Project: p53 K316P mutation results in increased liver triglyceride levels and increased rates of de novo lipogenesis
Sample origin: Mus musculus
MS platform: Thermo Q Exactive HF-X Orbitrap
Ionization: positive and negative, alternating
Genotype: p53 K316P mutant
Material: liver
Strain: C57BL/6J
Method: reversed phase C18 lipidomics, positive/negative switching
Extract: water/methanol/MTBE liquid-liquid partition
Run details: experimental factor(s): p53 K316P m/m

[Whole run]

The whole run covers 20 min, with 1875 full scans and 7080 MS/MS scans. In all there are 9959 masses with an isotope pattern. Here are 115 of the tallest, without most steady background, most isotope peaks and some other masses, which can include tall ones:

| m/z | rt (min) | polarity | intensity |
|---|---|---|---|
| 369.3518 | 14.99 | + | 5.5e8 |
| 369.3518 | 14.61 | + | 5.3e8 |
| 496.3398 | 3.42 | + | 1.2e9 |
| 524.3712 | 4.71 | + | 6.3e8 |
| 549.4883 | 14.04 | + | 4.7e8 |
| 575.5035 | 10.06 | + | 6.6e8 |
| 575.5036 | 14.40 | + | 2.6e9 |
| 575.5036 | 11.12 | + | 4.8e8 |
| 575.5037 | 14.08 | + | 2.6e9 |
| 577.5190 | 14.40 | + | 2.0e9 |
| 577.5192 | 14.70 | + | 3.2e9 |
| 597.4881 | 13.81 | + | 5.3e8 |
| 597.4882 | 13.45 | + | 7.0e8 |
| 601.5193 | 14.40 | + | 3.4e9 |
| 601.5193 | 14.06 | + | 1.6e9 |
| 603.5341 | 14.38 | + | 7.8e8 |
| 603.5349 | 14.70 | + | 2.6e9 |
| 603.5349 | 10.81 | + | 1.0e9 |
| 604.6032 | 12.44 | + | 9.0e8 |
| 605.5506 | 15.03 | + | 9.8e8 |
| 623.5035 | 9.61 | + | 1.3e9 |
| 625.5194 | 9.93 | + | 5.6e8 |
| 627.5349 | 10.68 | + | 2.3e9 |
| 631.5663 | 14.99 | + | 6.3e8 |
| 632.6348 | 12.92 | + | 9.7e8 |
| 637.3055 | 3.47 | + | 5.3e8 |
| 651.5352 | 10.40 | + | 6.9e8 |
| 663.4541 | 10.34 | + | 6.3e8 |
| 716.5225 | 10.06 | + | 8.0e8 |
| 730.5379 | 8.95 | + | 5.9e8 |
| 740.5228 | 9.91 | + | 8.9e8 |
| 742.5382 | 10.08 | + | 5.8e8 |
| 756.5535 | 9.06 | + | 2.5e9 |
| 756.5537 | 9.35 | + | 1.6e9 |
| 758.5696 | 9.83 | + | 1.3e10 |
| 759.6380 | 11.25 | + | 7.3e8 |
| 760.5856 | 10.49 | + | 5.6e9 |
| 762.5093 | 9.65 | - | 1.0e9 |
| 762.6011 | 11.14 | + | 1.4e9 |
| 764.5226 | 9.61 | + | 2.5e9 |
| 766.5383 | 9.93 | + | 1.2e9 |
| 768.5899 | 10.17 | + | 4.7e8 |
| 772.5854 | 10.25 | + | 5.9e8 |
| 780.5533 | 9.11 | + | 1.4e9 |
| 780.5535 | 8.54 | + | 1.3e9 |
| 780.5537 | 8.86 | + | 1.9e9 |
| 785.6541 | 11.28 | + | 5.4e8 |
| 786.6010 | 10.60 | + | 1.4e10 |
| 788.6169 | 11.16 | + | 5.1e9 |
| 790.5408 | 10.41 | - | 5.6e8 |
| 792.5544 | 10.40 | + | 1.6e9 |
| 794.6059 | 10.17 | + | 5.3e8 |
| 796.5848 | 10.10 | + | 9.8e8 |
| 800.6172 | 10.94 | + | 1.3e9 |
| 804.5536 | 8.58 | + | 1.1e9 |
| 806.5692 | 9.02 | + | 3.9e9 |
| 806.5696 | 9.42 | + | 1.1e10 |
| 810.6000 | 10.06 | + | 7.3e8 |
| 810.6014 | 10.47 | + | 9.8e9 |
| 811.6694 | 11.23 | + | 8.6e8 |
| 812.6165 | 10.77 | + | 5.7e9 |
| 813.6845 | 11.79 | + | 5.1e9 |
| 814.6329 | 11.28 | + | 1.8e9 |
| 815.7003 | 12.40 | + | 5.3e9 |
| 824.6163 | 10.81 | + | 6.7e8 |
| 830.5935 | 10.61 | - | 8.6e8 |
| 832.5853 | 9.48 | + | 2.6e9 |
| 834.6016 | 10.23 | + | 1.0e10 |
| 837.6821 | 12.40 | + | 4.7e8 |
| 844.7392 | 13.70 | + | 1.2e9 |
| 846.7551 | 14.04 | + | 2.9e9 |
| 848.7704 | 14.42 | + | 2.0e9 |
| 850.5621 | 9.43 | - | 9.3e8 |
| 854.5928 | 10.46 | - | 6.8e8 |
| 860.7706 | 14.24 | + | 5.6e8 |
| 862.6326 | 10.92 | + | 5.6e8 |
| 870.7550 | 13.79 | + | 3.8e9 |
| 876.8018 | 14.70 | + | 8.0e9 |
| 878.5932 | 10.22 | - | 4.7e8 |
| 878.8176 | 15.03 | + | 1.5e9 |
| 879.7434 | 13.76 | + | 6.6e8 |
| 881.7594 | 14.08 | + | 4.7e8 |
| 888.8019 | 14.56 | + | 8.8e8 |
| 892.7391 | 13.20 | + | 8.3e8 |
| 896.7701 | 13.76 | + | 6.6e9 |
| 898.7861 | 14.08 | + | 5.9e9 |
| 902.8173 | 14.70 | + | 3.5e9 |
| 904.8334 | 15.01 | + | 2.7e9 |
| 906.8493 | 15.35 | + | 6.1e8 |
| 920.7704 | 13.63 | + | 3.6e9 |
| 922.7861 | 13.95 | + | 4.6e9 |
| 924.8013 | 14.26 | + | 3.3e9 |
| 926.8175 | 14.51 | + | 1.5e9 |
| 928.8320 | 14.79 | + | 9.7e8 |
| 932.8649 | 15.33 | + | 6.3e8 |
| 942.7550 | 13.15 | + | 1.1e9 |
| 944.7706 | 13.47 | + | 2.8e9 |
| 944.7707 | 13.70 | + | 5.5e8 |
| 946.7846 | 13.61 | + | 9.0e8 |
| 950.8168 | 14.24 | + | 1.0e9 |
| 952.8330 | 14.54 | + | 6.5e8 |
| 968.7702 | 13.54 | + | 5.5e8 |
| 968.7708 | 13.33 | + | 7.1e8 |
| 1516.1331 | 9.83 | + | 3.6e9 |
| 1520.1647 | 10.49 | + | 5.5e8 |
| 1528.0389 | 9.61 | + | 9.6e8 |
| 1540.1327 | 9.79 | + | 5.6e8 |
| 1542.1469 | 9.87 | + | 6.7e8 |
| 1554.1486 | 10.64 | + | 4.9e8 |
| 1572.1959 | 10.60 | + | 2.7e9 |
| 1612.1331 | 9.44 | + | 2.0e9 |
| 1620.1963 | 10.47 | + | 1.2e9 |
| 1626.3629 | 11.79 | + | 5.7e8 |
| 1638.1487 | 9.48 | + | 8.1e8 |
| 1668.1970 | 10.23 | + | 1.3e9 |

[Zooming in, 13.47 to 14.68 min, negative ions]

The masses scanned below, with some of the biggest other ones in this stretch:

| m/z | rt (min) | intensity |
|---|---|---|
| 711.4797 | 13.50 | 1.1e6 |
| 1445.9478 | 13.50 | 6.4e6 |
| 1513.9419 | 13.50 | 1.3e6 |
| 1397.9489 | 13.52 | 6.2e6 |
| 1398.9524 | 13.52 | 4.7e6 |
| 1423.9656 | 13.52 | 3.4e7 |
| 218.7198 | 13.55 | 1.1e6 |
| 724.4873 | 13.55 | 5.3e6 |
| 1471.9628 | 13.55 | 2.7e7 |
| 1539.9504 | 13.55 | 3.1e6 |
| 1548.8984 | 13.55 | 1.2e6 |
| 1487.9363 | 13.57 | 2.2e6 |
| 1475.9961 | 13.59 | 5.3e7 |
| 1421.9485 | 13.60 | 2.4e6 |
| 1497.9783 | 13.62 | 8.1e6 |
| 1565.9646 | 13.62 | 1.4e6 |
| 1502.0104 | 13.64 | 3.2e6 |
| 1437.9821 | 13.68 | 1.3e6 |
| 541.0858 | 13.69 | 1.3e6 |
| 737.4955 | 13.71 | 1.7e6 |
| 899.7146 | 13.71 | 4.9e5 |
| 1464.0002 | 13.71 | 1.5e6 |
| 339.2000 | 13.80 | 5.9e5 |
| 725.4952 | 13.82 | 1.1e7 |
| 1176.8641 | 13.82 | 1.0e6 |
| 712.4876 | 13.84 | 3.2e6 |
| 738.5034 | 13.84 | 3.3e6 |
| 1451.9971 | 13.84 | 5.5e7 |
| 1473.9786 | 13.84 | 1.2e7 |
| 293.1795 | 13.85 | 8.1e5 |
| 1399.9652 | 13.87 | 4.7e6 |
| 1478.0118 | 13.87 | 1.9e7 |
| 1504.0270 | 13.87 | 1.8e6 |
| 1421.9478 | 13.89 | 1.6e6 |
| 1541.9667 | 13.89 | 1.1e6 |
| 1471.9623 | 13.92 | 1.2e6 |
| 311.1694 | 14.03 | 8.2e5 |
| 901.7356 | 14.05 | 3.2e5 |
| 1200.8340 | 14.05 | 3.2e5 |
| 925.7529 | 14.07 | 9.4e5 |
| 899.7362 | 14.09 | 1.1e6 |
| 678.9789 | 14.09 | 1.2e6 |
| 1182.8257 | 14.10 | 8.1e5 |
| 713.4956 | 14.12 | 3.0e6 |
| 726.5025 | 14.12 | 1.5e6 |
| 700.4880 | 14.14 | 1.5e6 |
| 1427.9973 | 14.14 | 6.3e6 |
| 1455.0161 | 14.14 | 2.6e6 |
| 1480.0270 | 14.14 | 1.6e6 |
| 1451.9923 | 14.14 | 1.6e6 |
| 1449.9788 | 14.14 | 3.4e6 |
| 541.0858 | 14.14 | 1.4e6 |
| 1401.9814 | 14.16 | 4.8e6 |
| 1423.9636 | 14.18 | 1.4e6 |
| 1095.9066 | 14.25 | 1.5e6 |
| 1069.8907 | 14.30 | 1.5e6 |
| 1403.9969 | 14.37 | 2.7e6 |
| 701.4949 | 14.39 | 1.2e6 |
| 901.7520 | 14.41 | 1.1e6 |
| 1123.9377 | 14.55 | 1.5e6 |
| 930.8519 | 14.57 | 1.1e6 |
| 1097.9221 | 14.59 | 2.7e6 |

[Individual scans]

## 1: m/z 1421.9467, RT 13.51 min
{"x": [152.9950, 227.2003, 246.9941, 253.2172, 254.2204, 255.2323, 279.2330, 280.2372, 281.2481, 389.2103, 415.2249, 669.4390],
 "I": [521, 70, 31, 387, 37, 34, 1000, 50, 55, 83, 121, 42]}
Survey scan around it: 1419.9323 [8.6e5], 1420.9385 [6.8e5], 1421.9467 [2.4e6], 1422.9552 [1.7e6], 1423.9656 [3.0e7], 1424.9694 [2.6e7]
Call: Ion formula probably C79H139O17P2-.

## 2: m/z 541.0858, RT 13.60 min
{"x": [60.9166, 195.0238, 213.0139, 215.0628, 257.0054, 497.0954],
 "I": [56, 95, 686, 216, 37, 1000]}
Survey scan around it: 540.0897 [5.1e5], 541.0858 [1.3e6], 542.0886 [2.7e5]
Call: Formula candidates: C30H16F3N2O3S- 0.21.

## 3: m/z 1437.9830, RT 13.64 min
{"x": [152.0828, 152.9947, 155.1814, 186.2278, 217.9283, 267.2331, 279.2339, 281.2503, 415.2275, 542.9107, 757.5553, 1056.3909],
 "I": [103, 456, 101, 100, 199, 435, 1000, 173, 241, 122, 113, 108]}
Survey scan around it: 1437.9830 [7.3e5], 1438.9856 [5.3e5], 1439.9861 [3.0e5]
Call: By mass alone: 155.1814 C11H23-, 152.0828 C7H10N3O-.

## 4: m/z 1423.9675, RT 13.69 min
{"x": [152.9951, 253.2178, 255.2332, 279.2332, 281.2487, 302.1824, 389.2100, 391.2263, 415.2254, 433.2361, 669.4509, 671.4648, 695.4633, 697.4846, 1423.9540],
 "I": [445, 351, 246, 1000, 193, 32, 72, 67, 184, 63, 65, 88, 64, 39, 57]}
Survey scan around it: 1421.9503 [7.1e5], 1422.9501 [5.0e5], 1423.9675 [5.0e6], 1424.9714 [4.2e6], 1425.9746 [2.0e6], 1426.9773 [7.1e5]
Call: Likely formula C79H142O17P2 ([M-H]-, ion C79H141O17P2-).

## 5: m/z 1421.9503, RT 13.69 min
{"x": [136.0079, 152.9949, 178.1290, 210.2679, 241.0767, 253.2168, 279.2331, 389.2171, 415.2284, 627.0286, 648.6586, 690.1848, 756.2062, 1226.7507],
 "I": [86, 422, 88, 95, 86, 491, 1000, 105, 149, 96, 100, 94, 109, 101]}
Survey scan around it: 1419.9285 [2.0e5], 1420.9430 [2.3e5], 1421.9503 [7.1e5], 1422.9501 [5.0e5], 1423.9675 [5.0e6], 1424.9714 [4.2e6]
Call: Ion formula probably C79H139O17P2-. The call may need more than this one scan.

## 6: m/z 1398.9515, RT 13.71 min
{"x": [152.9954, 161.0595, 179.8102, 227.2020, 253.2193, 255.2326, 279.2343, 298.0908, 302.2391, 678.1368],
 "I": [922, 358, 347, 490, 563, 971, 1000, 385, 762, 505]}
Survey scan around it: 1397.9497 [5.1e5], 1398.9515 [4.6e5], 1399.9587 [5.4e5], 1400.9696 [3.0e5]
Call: Tentatively the lipid CL 68:5 (C77H140O17P2, [M-H]-). What was isolated is the M+1 isotope of that ion.

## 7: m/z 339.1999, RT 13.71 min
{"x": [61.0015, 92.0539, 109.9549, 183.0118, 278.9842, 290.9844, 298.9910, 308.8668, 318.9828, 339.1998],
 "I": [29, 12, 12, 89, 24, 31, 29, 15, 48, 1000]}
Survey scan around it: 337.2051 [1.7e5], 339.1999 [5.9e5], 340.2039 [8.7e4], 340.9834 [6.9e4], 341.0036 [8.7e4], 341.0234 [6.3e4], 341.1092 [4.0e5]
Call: Likely formula C19H32O3S ([M-H]-, ion C19H31O3S-).

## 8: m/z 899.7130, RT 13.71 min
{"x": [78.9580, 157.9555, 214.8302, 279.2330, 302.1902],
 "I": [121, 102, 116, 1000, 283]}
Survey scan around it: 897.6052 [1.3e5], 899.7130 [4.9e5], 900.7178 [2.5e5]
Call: Ion formula probably C59H95O6-.

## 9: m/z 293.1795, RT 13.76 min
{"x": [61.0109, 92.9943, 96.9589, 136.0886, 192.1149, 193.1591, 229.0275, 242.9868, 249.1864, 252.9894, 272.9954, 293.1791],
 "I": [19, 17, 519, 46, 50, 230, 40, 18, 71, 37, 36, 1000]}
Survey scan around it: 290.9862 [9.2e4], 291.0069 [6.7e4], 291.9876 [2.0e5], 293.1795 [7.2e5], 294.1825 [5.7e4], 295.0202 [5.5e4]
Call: Likely formula C14H30O4S ([M-H]-, ion C14H29O4S-).

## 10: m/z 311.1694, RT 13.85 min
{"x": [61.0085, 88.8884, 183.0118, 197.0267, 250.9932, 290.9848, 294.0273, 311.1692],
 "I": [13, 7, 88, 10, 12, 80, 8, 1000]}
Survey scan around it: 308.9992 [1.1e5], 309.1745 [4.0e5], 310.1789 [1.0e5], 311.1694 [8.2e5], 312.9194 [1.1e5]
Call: Likely formula C17H28O3S ([M-H]-, ion C17H27O3S-).

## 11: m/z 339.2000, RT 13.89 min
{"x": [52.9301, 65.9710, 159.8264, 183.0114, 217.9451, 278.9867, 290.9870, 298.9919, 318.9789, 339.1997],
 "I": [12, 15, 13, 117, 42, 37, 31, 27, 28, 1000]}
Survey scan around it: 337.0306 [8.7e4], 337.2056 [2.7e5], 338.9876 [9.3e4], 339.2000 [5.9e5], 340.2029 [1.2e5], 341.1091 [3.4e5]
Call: Likely formula C19H32O3S ([M-H]-, ion C19H31O3S-).

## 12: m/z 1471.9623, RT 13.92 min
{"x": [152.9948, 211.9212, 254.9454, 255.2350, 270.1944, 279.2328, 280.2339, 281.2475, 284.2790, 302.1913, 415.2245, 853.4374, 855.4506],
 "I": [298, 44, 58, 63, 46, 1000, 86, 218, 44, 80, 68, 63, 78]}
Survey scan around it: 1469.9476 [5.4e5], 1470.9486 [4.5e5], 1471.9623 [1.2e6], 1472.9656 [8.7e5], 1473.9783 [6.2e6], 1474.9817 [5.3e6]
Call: Likely formula C81H144O17P2 ([M+Na-2H]-, ion C81H142NaO17P2-). Likely class: Glycerophospholipids. Another ion of the same compound would help confirm this.

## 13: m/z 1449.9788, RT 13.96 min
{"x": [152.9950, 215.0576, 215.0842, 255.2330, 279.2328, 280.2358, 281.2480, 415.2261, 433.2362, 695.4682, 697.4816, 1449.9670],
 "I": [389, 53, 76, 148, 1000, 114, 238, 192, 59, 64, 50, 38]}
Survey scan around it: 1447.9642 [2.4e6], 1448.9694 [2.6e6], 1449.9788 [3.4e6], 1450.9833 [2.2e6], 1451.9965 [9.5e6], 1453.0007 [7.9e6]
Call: Likely formula C81H144O17P2 ([M-H]-, ion C81H143O17P2-). A better scan would help confirm this.

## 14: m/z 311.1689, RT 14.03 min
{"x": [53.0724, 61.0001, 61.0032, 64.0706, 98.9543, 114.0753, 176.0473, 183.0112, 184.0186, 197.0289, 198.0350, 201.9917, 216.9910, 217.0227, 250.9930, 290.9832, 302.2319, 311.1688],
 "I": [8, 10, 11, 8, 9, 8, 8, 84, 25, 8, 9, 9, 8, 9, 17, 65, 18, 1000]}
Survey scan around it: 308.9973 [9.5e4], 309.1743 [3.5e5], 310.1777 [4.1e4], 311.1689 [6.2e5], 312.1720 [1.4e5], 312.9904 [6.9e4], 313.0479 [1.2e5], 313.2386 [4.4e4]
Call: Likely formula C17H28O3S ([M-H]-, ion C17H27O3S-).

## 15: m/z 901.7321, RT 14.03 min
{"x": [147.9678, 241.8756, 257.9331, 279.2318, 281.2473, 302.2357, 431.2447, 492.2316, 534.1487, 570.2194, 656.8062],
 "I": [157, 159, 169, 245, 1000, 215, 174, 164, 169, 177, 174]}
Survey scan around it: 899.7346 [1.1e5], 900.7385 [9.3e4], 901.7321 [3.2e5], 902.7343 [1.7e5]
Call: Ion formula probably C59H97O6-.

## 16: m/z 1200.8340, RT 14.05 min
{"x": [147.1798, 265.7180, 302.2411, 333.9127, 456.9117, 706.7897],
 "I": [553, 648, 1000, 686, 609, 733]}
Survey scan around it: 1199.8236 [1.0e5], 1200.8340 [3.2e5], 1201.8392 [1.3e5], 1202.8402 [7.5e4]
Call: Likely formula C62H111N11O12 ([M-H]-, ion C62H110N11O12-). Much of the strong signal is not assigned to this ion.

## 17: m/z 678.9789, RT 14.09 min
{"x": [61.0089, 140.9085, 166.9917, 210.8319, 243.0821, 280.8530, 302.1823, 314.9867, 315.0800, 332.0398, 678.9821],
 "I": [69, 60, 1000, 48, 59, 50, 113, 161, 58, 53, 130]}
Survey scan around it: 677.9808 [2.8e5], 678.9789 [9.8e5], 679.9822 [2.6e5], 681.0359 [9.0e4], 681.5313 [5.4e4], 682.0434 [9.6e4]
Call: Formula candidates: C17H16N2O25P- 0.12.

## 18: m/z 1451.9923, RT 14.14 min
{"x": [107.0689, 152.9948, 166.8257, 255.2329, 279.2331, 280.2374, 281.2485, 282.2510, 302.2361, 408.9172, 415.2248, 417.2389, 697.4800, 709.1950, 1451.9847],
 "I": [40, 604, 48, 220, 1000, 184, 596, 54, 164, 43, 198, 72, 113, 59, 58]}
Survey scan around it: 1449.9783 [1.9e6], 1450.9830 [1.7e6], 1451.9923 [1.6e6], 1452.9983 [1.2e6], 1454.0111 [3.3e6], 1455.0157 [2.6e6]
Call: Ion formula probably C81H143O17P2-. What was isolated is the M+2 isotope of that ion.

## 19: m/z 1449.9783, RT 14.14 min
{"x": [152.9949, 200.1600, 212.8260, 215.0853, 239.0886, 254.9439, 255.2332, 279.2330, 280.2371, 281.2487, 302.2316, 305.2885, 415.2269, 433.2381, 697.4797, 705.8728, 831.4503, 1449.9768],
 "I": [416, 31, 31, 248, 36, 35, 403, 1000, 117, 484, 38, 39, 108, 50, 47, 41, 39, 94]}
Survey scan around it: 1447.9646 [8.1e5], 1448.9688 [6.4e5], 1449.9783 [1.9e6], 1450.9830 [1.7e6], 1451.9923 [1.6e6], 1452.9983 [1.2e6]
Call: Likely formula C81H144O17P2 ([M-H]-, ion C81H143O17P2-). Likely class: Glycerophospholipids.

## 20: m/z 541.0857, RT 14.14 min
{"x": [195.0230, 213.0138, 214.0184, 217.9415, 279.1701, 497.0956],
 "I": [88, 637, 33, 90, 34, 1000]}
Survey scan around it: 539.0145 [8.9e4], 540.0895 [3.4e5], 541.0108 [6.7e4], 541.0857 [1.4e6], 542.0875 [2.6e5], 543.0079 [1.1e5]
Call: Neutral losses: CO2 to 497.0956.

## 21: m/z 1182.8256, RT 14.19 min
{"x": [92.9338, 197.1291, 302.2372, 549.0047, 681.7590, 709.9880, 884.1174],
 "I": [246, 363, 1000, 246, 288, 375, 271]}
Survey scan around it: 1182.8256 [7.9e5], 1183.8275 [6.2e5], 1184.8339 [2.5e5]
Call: Ion formula probably C62H108N11O11-. Another ion of the same compound would help confirm this.

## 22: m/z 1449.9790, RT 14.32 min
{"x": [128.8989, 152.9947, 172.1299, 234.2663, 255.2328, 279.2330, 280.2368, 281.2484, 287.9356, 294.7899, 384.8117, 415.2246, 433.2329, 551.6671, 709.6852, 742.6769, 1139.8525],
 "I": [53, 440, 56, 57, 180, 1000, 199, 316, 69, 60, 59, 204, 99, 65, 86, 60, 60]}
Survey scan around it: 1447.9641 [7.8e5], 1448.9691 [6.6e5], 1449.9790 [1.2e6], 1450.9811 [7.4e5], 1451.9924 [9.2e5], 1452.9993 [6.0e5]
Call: Likely formula C81H144O17P2 ([M-H]-, ion C81H143O17P2-). Likely class: Glycerophospholipids. A better scan would help confirm this.

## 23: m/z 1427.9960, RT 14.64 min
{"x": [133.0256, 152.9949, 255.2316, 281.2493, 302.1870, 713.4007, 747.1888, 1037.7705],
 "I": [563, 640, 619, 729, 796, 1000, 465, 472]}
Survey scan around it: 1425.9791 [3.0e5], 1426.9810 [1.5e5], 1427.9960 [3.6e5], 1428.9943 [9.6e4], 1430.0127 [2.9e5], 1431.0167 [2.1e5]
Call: Ion formula probably C79H145O17P2-.

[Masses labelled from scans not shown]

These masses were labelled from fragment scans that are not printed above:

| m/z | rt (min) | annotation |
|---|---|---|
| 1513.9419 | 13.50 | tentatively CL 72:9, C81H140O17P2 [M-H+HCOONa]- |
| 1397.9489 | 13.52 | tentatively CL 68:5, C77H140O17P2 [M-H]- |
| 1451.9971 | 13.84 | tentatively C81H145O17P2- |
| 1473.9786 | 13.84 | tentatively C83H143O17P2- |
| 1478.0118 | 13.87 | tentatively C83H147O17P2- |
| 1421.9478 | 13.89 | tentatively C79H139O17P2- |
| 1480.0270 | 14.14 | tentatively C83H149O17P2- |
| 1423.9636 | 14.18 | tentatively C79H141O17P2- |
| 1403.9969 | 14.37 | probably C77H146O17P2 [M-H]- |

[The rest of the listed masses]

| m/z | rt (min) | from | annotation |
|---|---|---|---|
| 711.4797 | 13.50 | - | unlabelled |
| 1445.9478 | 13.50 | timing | probably [M+Na-2H]- of the molecule that gives 1423.9656 (C79H142O17P2) |
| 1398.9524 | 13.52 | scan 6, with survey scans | probably an isotope peak of 1397.9489 |
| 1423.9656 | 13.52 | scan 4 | probably C79H142O17P2 [M-H]- |
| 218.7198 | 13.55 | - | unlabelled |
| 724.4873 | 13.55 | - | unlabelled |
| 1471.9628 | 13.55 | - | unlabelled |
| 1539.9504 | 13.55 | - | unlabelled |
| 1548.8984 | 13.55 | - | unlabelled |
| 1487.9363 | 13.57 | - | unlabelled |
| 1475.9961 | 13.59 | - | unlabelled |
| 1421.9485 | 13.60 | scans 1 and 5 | tentatively C79H139O17P2- |
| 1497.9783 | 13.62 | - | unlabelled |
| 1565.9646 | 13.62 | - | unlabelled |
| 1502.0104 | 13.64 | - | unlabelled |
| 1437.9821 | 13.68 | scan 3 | unlabelled |
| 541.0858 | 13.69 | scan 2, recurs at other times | unlabelled (perhaps background, or a peak's tail) |
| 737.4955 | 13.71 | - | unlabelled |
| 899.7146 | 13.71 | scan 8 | tentatively C59H95O6- |
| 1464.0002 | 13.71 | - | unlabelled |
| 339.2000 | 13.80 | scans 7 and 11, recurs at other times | probably C19H32O3S [M-H]- (perhaps background, or a peak's tail) |
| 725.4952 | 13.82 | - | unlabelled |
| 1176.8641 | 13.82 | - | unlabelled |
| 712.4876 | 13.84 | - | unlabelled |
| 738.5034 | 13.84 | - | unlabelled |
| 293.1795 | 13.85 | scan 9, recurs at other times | probably C14H30O4S [M-H]- (perhaps background, or a peak's tail) |
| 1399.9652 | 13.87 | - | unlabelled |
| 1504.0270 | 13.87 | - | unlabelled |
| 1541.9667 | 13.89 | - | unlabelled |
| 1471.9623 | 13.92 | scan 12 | probably C81H144O17P2 [M+Na-2H]- |
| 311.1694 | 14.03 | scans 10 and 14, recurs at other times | probably C17H28O3S [M-H]- (perhaps background, or a peak's tail) |
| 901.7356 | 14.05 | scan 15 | tentatively C59H97O6- |
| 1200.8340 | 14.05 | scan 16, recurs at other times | probably C62H111N11O12 [M-H]- (the spectrum may be mixed) (perhaps background, or a peak's tail) |
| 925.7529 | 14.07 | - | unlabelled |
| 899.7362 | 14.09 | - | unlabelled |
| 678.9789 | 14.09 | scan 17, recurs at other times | unlabelled (perhaps background, or a peak's tail) |
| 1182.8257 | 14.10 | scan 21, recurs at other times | tentatively C62H108N11O11- (perhaps background, or a peak's tail) |
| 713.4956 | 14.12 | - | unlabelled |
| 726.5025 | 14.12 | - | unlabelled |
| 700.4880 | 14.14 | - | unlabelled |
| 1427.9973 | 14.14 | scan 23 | tentatively C79H145O17P2- |
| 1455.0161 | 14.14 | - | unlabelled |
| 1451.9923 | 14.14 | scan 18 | perhaps an isotope peak of C81H143O17P2- |
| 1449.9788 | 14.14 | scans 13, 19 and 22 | probably C81H144O17P2 [M-H]- |
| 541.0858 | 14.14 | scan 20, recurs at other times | unlabelled (perhaps background, or a peak's tail) |
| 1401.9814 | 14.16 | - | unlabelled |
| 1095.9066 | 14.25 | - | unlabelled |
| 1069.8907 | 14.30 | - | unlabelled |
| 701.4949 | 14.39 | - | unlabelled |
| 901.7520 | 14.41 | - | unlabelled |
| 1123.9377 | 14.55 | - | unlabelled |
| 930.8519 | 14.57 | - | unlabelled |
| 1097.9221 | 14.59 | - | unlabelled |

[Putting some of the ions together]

- At 13.52 min, 2 masses probably come from one molecule, C79H142O17P2: 1423.9656 [M-H]- and 1445.9478 [M+Na-2H]-.